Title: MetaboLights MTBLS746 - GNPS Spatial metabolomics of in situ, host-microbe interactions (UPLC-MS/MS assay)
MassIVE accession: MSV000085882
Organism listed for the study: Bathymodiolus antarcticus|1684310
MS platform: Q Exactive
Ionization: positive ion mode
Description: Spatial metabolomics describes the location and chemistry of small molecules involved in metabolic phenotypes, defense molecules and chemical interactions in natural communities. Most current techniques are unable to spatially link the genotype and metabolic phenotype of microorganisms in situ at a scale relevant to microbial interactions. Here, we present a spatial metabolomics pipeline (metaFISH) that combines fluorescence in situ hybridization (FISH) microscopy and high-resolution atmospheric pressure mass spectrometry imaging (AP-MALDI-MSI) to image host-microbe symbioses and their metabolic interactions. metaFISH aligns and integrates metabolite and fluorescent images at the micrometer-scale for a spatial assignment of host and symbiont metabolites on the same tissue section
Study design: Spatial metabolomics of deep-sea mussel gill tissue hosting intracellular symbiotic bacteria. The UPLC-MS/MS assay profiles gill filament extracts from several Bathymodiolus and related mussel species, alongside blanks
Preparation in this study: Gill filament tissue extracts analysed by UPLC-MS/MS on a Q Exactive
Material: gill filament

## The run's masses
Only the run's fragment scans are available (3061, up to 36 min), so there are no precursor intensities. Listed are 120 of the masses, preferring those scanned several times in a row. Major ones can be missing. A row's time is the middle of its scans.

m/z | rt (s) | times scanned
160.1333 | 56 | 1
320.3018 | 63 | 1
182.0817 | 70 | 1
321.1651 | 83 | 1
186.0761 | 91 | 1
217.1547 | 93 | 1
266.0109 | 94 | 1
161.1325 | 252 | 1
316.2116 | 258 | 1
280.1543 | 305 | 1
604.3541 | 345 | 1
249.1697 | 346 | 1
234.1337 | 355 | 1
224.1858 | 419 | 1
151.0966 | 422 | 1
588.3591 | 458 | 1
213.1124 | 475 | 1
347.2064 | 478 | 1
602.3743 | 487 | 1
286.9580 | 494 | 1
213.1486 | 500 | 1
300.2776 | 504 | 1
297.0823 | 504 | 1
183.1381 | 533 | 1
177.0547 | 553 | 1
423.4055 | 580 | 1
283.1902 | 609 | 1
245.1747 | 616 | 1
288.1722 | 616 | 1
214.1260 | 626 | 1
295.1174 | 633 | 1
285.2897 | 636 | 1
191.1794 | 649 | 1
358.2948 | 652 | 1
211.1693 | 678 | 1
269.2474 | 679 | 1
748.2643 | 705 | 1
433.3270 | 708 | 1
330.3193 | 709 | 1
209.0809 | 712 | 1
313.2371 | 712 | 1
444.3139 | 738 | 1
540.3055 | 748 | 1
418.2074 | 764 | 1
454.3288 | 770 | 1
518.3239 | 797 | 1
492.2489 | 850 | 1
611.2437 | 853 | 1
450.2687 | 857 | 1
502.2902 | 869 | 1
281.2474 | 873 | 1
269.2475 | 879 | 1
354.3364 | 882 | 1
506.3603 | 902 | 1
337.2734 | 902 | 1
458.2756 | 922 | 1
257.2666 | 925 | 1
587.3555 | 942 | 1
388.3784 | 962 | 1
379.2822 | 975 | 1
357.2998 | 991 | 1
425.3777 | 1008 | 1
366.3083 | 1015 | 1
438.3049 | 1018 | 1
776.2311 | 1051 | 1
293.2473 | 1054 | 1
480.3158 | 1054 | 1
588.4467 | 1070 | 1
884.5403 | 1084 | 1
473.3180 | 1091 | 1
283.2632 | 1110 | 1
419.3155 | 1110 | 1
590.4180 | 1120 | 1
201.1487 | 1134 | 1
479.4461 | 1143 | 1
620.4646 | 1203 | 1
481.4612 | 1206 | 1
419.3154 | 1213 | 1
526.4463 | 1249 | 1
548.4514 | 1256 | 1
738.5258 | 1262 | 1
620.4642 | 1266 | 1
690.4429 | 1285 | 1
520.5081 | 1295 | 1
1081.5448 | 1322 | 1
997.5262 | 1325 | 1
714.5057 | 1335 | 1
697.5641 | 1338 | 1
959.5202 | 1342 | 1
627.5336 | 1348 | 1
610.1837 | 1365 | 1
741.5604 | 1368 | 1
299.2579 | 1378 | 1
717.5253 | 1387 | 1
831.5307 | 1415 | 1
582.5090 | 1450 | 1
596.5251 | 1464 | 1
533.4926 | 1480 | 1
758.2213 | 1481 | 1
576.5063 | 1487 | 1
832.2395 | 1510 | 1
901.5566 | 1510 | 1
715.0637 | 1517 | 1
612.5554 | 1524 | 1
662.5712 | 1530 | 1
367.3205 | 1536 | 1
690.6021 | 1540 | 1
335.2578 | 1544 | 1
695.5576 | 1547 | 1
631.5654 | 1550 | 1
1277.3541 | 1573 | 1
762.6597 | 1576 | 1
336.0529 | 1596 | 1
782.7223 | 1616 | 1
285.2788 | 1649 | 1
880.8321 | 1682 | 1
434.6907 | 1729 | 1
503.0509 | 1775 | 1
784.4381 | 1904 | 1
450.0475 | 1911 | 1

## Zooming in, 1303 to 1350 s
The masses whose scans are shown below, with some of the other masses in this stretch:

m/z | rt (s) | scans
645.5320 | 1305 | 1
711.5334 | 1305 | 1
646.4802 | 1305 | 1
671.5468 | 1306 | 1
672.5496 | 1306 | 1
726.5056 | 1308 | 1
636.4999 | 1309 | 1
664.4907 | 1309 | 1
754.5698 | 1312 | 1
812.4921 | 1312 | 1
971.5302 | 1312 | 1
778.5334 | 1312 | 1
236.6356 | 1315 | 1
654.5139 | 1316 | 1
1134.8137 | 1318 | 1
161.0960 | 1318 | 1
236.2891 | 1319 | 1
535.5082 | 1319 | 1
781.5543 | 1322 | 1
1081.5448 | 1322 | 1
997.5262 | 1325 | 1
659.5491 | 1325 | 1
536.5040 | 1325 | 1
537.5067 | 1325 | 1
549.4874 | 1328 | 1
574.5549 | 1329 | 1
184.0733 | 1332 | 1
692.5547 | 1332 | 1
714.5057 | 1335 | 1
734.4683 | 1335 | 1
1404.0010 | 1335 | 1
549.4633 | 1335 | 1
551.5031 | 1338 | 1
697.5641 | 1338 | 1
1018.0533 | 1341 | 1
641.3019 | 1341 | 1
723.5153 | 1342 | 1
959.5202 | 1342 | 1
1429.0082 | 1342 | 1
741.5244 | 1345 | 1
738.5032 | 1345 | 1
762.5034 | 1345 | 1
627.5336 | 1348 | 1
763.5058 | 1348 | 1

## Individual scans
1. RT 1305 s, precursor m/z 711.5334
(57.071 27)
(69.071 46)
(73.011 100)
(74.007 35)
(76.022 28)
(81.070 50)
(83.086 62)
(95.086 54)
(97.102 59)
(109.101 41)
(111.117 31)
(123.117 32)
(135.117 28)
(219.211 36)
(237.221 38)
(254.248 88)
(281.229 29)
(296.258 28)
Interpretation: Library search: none. Formula: undetermined. Low-mass fragments fit 135.117 C10H15+, 123.117 C9H15+, 111.117 C8H15+, 109.101 C8H13+, 97.102 C7H13+, 95.086 C7H11+, 83.086 C6H11+, 81.070 C6H9+, 69.071 C5H9+.

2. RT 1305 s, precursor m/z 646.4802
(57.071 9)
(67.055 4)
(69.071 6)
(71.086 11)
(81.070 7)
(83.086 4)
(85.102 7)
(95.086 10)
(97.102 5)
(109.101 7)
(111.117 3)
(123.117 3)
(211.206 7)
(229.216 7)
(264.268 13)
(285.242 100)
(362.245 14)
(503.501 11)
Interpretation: A weak lead: PE O-30:2, C35H68NO7P, [M+H]+.
Assigned peaks:
285.242 C17H33O3+
264.268 C18H34N+
229.216 C14H29O2+
211.206 C14H27O+
109.101 C8H13+
97.102 C7H13+
95.086 C7H11+
85.102 C6H13+
83.086 C6H11+
81.070 C6H9+
71.086 C5H11+
69.071 C5H9+
57.071 C4H9+

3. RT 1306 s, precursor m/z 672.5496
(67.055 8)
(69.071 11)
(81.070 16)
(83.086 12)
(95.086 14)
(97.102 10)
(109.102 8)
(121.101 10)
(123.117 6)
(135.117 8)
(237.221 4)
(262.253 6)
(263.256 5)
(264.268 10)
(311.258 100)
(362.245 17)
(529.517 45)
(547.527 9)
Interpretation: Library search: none. Formula: undetermined. Low-mass fragments fit 135.117 C10H15+, 123.117 C9H15+, 121.101 C9H13+, 109.102 C8H13+, 97.102 C7H13+, 95.086 C7H11+, 83.086 C6H11+, 81.070 C6H9+, 69.071 C5H9+, 67.055 C5H7+.

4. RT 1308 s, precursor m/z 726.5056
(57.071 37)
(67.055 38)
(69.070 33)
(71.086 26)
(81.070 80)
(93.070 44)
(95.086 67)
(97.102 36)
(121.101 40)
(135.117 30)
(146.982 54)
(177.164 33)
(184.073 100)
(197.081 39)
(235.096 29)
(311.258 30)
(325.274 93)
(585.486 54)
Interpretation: Ion formula C40H73NO8P+; adduct and structure open.
Assigned peaks:
325.274 C20H37O3+
311.258 C19H35O3+
235.096 C13H15O4+
197.081 C10H13O4+
184.073 C5H15NO4P+
177.164 C13H21+
135.117 C10H15+
121.101 C9H13+
97.102 C7H13+
95.086 C7H11+
93.070 C7H9+
81.070 C6H9+
71.086 C5H11+
69.070 C5H9+
67.055 C5H7+
57.071 C4H9+

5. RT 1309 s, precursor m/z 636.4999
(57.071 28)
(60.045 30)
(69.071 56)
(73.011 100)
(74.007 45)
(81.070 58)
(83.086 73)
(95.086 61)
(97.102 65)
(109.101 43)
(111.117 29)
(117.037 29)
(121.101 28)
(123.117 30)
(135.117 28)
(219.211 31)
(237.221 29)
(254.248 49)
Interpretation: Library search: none. Formula: undetermined. Low-mass fragments fit 135.117 C10H15+, 123.117 C9H15+, 121.101 C9H13+, 111.117 C8H15+, 109.101 C8H13+, 97.102 C7H13+, 95.086 C7H11+, 83.086 C6H11+, 81.070 C6H9+, 69.071 C5H9+.

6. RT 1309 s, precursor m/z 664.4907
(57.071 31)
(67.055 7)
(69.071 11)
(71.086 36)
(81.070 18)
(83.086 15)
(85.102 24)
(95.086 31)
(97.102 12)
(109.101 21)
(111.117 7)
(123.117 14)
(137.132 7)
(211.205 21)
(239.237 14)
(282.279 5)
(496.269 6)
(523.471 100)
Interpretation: Fragments are those of a phosphatidylethanolamine. Mass fits PE 30:0, C35H70NO8P, as [M+H]+. Only the total of carbons and double bonds is known.
Assigned peaks:
282.279 C18H36NO+
211.205 C14H27O+
137.132 C10H17+
123.117 C9H15+
111.117 C8H15+
109.101 C8H13+
97.102 C7H13+
95.086 C7H11+
85.102 C6H13+
83.086 C6H11+
81.070 C6H9+
71.086 C5H11+
69.071 C5H9+
67.055 C5H7+
57.071 C4H9+

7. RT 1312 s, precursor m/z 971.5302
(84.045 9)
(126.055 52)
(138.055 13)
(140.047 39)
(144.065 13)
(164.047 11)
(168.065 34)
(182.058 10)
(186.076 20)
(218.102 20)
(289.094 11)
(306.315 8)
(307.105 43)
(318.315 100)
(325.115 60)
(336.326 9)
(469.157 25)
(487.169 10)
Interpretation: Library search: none. Formula: undetermined. Low-mass fragments fit 144.065 C6H10NO3+, 126.055 C6H8NO2+, 84.045 C4H6NO+.

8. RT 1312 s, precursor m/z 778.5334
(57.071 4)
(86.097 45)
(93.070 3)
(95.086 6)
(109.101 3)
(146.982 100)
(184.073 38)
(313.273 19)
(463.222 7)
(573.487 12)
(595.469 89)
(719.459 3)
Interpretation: Likely formula C42H78NO8P ([M+Na]+, ion C42H78NNaO8P+).
Assigned peaks:
573.487 C35H66NaO4+
463.222 C23H37NaO6P+
146.982 C2H5NaO4P+
95.086 C7H11+
86.097 C5H12N+

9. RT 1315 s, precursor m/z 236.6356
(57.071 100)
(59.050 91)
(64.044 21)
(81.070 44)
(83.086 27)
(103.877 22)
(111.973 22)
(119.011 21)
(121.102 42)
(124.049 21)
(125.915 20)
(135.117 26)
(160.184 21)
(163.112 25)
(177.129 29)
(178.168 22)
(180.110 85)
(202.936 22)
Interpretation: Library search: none. Formula: undetermined.

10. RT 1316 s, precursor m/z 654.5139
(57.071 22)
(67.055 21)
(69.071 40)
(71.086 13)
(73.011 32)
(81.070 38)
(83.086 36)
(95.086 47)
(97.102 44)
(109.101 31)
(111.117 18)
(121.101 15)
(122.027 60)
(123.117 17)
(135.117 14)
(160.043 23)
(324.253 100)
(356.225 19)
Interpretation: Tentative composition C38H72NO5S+.
Assigned peaks:
160.043 C6H10NO2S+
135.117 C10H15+
123.117 C9H15+
122.027 C3H8NO2S+
121.101 C9H13+
111.117 C8H15+
109.101 C8H13+
97.102 C7H13+
95.086 C7H11+
83.086 C6H11+
81.070 C6H9+
73.011 C3H5S+
71.086 C5H11+
69.071 C5H9+
67.055 C5H7+
57.071 C4H9+

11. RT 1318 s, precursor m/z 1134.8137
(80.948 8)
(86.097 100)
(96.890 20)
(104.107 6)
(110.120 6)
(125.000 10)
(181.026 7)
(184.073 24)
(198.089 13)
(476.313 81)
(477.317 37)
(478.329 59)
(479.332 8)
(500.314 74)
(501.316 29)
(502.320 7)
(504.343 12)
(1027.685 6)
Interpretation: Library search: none. Formula: undetermined. Low-mass fragments fit 104.107 C5H14NO+, 86.097 C5H12N+.

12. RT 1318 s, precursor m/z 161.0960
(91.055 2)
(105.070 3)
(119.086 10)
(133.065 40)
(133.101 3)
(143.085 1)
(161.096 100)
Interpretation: Ion formula C11H13O+; adduct and structure open.
Assigned peaks:
161.096 C11H13O+ precursor
133.101 C10H13+ loss of CO
133.065 C9H9O+ loss of C2H4
119.086 C9H11+ loss of C2H2O
105.070 C8H9+ loss of C3H4O
91.055 C7H7+ loss of C4H6O

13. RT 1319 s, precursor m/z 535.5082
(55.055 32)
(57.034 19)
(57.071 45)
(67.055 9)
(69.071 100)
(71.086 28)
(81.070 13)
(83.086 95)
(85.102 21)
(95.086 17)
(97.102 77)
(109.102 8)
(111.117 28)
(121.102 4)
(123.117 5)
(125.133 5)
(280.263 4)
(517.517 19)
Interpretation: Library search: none. Candidate ion formulas, none certain: C35H67O3+ 0.67. Assuming C35H67O3+: fragment formulas: 125.133 C9H17+, 123.117 C9H15+, 121.102 C9H13+, 111.117 C8H15+, 109.102 C8H13+, 97.102 C7H13+, 95.086 C7H11+, 85.102 C6H13+, 83.086 C6H11+, 81.070 C6H9+, 71.086 C5H11+, 69.071 C5H9+, 67.055 C5H7+, 57.071 C4H9+, 57.034 C3H5O+, 55.055 C4H7+.

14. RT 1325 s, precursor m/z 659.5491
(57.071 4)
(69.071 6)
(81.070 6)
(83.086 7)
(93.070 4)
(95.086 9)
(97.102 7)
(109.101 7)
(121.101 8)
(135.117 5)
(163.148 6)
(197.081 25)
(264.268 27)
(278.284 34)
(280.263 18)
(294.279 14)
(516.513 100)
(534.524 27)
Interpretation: Likely formula C37H75N2O5P ([M+H]+, ion C37H76N2O5P+).
Assigned peaks:
534.524 C35H68NO2+ loss of C2H8NO3P
516.513 C35H66NO+
294.279 C19H36NO+
163.148 C12H19+
135.117 C10H15+
121.101 C9H13+
109.101 C8H13+
97.102 C7H13+
95.086 C7H11+
93.070 C7H9+
83.086 C6H11+
81.070 C6H9+
69.071 C5H9+
57.071 C4H9+

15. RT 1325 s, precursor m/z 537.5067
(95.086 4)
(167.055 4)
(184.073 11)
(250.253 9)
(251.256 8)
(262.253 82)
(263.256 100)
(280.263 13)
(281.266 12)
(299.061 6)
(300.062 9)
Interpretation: Tentative composition C34H66NO3+. What was isolated is the M+1 isotope of that ion.

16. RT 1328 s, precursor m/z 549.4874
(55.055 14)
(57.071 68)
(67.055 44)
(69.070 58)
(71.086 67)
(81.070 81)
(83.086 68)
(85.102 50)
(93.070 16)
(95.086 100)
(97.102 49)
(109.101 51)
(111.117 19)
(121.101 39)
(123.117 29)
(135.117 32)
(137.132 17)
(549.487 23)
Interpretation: Ion formula C35H65O4+; adduct and structure open.
Assigned peaks:
549.487 C35H65O4+ precursor
137.132 C10H17+
135.117 C10H15+
123.117 C9H15+
121.101 C9H13+
111.117 C8H15+
109.101 C8H13+
97.102 C7H13+
95.086 C7H11+
93.070 C7H9+
85.102 C6H13+
83.086 C6H11+
81.070 C6H9+
71.086 C5H11+
69.070 C5H9+
67.055 C5H7+
57.071 C4H9+
55.055 C4H7+

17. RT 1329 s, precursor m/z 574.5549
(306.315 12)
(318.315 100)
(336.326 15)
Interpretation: Ion formula C38H72NO2+; adduct and structure open.

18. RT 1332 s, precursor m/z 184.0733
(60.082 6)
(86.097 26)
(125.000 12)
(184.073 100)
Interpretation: Ion formula C5H15NO4P+; adduct and structure open. Possibly formed in the source.
Assigned peaks:
184.073 C5H15NO4P+ precursor
125.000 C2H6O4P+ loss of C3H9N
86.097 C5H12N+ loss of H3PO4
60.082 C3H10N+ loss of C2H5O4P

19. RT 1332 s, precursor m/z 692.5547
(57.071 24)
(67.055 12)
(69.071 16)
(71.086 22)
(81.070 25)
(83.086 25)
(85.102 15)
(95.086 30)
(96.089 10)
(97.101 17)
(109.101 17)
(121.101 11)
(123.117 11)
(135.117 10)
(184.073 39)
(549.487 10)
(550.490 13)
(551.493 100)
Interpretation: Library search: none. Formula: undetermined. Low-mass fragments fit 135.117 C10H15+, 123.117 C9H15+, 121.101 C9H13+, 109.101 C8H13+, 97.101 C7H13+, 95.086 C7H11+, 85.102 C6H13+, 83.086 C6H11+, 81.070 C6H9+, 71.086 C5H11+, 69.071 C5H9+, 67.055 C5H7+, 57.071 C4H9+.

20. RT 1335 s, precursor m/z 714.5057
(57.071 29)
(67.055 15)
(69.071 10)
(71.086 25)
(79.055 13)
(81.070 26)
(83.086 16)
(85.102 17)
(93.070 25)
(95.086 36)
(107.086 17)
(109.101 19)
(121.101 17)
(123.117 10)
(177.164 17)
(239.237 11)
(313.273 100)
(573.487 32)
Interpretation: phosphatidylethanolamine; PE 34:3; C39H72NO8P; [M+H]+.
Assigned peaks:
239.237 C16H31O+
177.164 C13H21+
123.117 C9H15+
121.101 C9H13+
109.101 C8H13+
107.086 C8H11+
95.086 C7H11+
93.070 C7H9+
85.102 C6H13+
83.086 C6H11+
81.070 C6H9+
79.055 C6H7+
71.086 C5H11+
69.071 C5H9+
67.055 C5H7+
57.071 C4H9+

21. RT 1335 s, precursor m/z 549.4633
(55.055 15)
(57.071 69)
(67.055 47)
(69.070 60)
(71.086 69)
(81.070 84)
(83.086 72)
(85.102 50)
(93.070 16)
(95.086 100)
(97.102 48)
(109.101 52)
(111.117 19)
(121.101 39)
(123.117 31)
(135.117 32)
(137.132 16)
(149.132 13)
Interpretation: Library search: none. Candidate ion formulas, none certain: C31H66O5P+ 0.09. Low-mass fragments fit 137.132 C10H17+, 135.117 C10H15+, 123.117 C9H15+, 121.101 C9H13+, 111.117 C8H15+, 109.101 C8H13+, 97.102 C7H13+, 95.086 C7H11+, 93.070 C7H9+, 85.102 C6H13+, 83.086 C6H11+, 81.070 C6H9+, 71.086 C5H11+, 69.070 C5H9+, 67.055 C5H7+, 57.071 C4H9+, 55.055 C4H7+.

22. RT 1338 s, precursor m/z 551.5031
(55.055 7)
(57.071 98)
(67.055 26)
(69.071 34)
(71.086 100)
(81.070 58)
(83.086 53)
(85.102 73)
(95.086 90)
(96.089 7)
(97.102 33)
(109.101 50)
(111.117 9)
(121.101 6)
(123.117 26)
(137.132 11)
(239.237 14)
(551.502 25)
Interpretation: Ion formula C35H67O4+; adduct and structure open.
Assigned peaks:
551.502 C35H67O4+ precursor
239.237 C16H31O+
137.132 C10H17+
123.117 C9H15+
121.101 C9H13+
111.117 C8H15+
109.101 C8H13+
97.102 C7H13+
95.086 C7H11+
85.102 C6H13+
83.086 C6H11+
81.070 C6H9+
71.086 C5H11+
69.071 C5H9+
67.055 C5H7+
57.071 C4H9+
55.055 C4H7+

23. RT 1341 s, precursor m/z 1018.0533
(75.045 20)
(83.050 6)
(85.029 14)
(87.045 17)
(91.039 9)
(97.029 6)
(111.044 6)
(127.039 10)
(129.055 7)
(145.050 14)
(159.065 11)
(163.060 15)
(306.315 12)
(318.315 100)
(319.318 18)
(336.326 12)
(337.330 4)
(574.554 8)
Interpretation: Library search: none. Formula: undetermined. Low-mass fragments fit 129.055 C6H9O3+, 127.039 C6H7O3+, 111.044 C6H7O2+, 97.029 C5H5O2+, 91.039 C3H7O3+, 87.045 C4H7O2+, 85.029 C4H5O2+, 83.050 C5H7O+, 75.045 C3H7O2+.

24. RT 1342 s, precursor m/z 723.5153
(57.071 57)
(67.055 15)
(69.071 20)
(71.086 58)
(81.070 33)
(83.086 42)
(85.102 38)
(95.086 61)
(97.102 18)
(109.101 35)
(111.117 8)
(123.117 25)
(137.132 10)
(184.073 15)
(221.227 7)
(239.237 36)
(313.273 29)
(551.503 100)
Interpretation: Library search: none. Candidate ion formulas, none certain: C43H72NaO7+ 0.10. Low-mass fragments fit 123.117 C9H15+, 111.117 C8H15+, 109.101 C8H13+, 97.102 C7H13+, 95.086 C7H11+, 85.102 C6H13+, 83.086 C6H11+, 81.070 C6H9+, 71.086 C5H11+, 69.071 C5H9+, 67.055 C5H7+.

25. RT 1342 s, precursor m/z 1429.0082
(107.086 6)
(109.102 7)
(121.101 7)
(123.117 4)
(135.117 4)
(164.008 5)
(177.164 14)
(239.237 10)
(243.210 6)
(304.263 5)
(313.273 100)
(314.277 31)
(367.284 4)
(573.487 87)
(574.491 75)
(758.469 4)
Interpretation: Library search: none. Formula: undetermined. Low-mass fragments fit 121.101 C9H13+, 109.102 C8H13+, 107.086 C8H11+.

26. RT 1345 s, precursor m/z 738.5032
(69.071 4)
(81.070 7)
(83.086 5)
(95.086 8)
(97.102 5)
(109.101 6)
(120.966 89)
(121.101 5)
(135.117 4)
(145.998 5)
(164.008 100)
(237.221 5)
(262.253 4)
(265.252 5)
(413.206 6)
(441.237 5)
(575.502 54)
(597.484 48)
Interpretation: Likely formula C39H74NO8P ([M+Na]+, ion C39H74NNaO8P+).
Assigned peaks:
575.502 C35H68NaO4+ loss of C4H6NO4P
265.252 C18H33O+
237.221 C16H29O+
164.008 C2H8NNaO4P+
145.998 C2H6NNaO3P+
135.117 C10H15+
121.101 C9H13+
109.101 C8H13+
97.102 C7H13+
95.086 C7H11+
83.086 C6H11+
81.070 C6H9+
69.071 C5H9+

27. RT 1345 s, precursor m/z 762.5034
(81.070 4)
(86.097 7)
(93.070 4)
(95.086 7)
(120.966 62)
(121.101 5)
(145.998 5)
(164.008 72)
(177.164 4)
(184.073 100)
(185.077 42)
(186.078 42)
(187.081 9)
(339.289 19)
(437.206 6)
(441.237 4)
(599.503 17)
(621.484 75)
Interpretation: Ion formula C41H74NNaO8P+; adduct and structure open.
Assigned peaks:
599.503 C37H68NaO4+ loss of C4H6NO4P
339.289 C19H40NaO3+
186.078 C8H12NO4+
177.164 C13H21+
164.008 C2H8NNaO4P+
145.998 C2H6NNaO3P+
121.101 C9H13+
95.086 C7H11+
86.097 C5H12N+
81.070 C6H9+

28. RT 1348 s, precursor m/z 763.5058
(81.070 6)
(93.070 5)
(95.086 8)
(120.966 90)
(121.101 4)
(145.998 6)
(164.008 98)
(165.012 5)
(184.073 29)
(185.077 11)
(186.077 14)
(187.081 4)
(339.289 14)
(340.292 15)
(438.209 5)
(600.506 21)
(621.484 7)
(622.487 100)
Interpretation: Tentative composition C41H74NNaO8P+. What was isolated is the M+1 isotope of that ion.

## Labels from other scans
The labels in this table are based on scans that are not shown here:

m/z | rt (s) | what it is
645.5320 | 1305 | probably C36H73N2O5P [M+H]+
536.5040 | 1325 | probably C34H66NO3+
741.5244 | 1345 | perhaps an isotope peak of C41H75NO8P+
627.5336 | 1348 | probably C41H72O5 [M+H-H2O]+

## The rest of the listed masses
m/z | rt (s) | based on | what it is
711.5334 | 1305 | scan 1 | unlabelled
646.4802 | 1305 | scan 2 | tentatively PE O-30:2, C35H68NO7P [M+H]+
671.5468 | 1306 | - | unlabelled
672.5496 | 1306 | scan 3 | unlabelled
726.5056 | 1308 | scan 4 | C40H73NO8P+
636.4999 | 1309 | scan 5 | unlabelled
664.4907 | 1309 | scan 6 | PE 30:0, C35H70NO8P [M+H]+
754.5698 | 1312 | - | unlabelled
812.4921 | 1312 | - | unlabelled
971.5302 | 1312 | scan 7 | unlabelled
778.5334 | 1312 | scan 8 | probably C42H78NO8P [M+Na]+
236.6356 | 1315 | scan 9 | unlabelled
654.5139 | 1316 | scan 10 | tentatively C38H72NO5S+
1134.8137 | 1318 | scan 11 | unlabelled
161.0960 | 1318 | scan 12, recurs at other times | C11H13O+ (perhaps background, or a peak's tail)
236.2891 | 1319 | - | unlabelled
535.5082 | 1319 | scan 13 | unlabelled
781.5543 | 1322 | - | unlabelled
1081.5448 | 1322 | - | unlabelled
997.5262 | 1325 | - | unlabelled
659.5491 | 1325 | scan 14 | probably C37H75N2O5P [M+H]+
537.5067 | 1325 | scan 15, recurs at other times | perhaps an isotope peak of C34H66NO3+ (perhaps background, or a peak's tail)
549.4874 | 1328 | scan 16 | C35H65O4+
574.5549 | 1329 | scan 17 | probably C38H72NO2+
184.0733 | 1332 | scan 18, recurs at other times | C5H15NO4P+ (perhaps background, or a peak's tail)
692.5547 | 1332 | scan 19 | unlabelled
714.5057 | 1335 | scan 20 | PE 34:3, C39H72NO8P [M+H]+
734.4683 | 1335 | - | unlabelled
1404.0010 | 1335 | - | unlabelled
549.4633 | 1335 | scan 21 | unlabelled
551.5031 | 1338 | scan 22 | C35H67O4+
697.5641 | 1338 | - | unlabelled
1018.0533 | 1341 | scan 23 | unlabelled
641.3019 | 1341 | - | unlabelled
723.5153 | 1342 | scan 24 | unlabelled
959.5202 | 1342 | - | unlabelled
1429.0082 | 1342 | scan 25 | unlabelled
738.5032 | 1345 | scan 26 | probably C39H74NO8P [M+Na]+
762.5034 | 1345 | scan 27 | C41H74NNaO8P+
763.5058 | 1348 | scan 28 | perhaps an isotope peak of C41H74NNaO8P+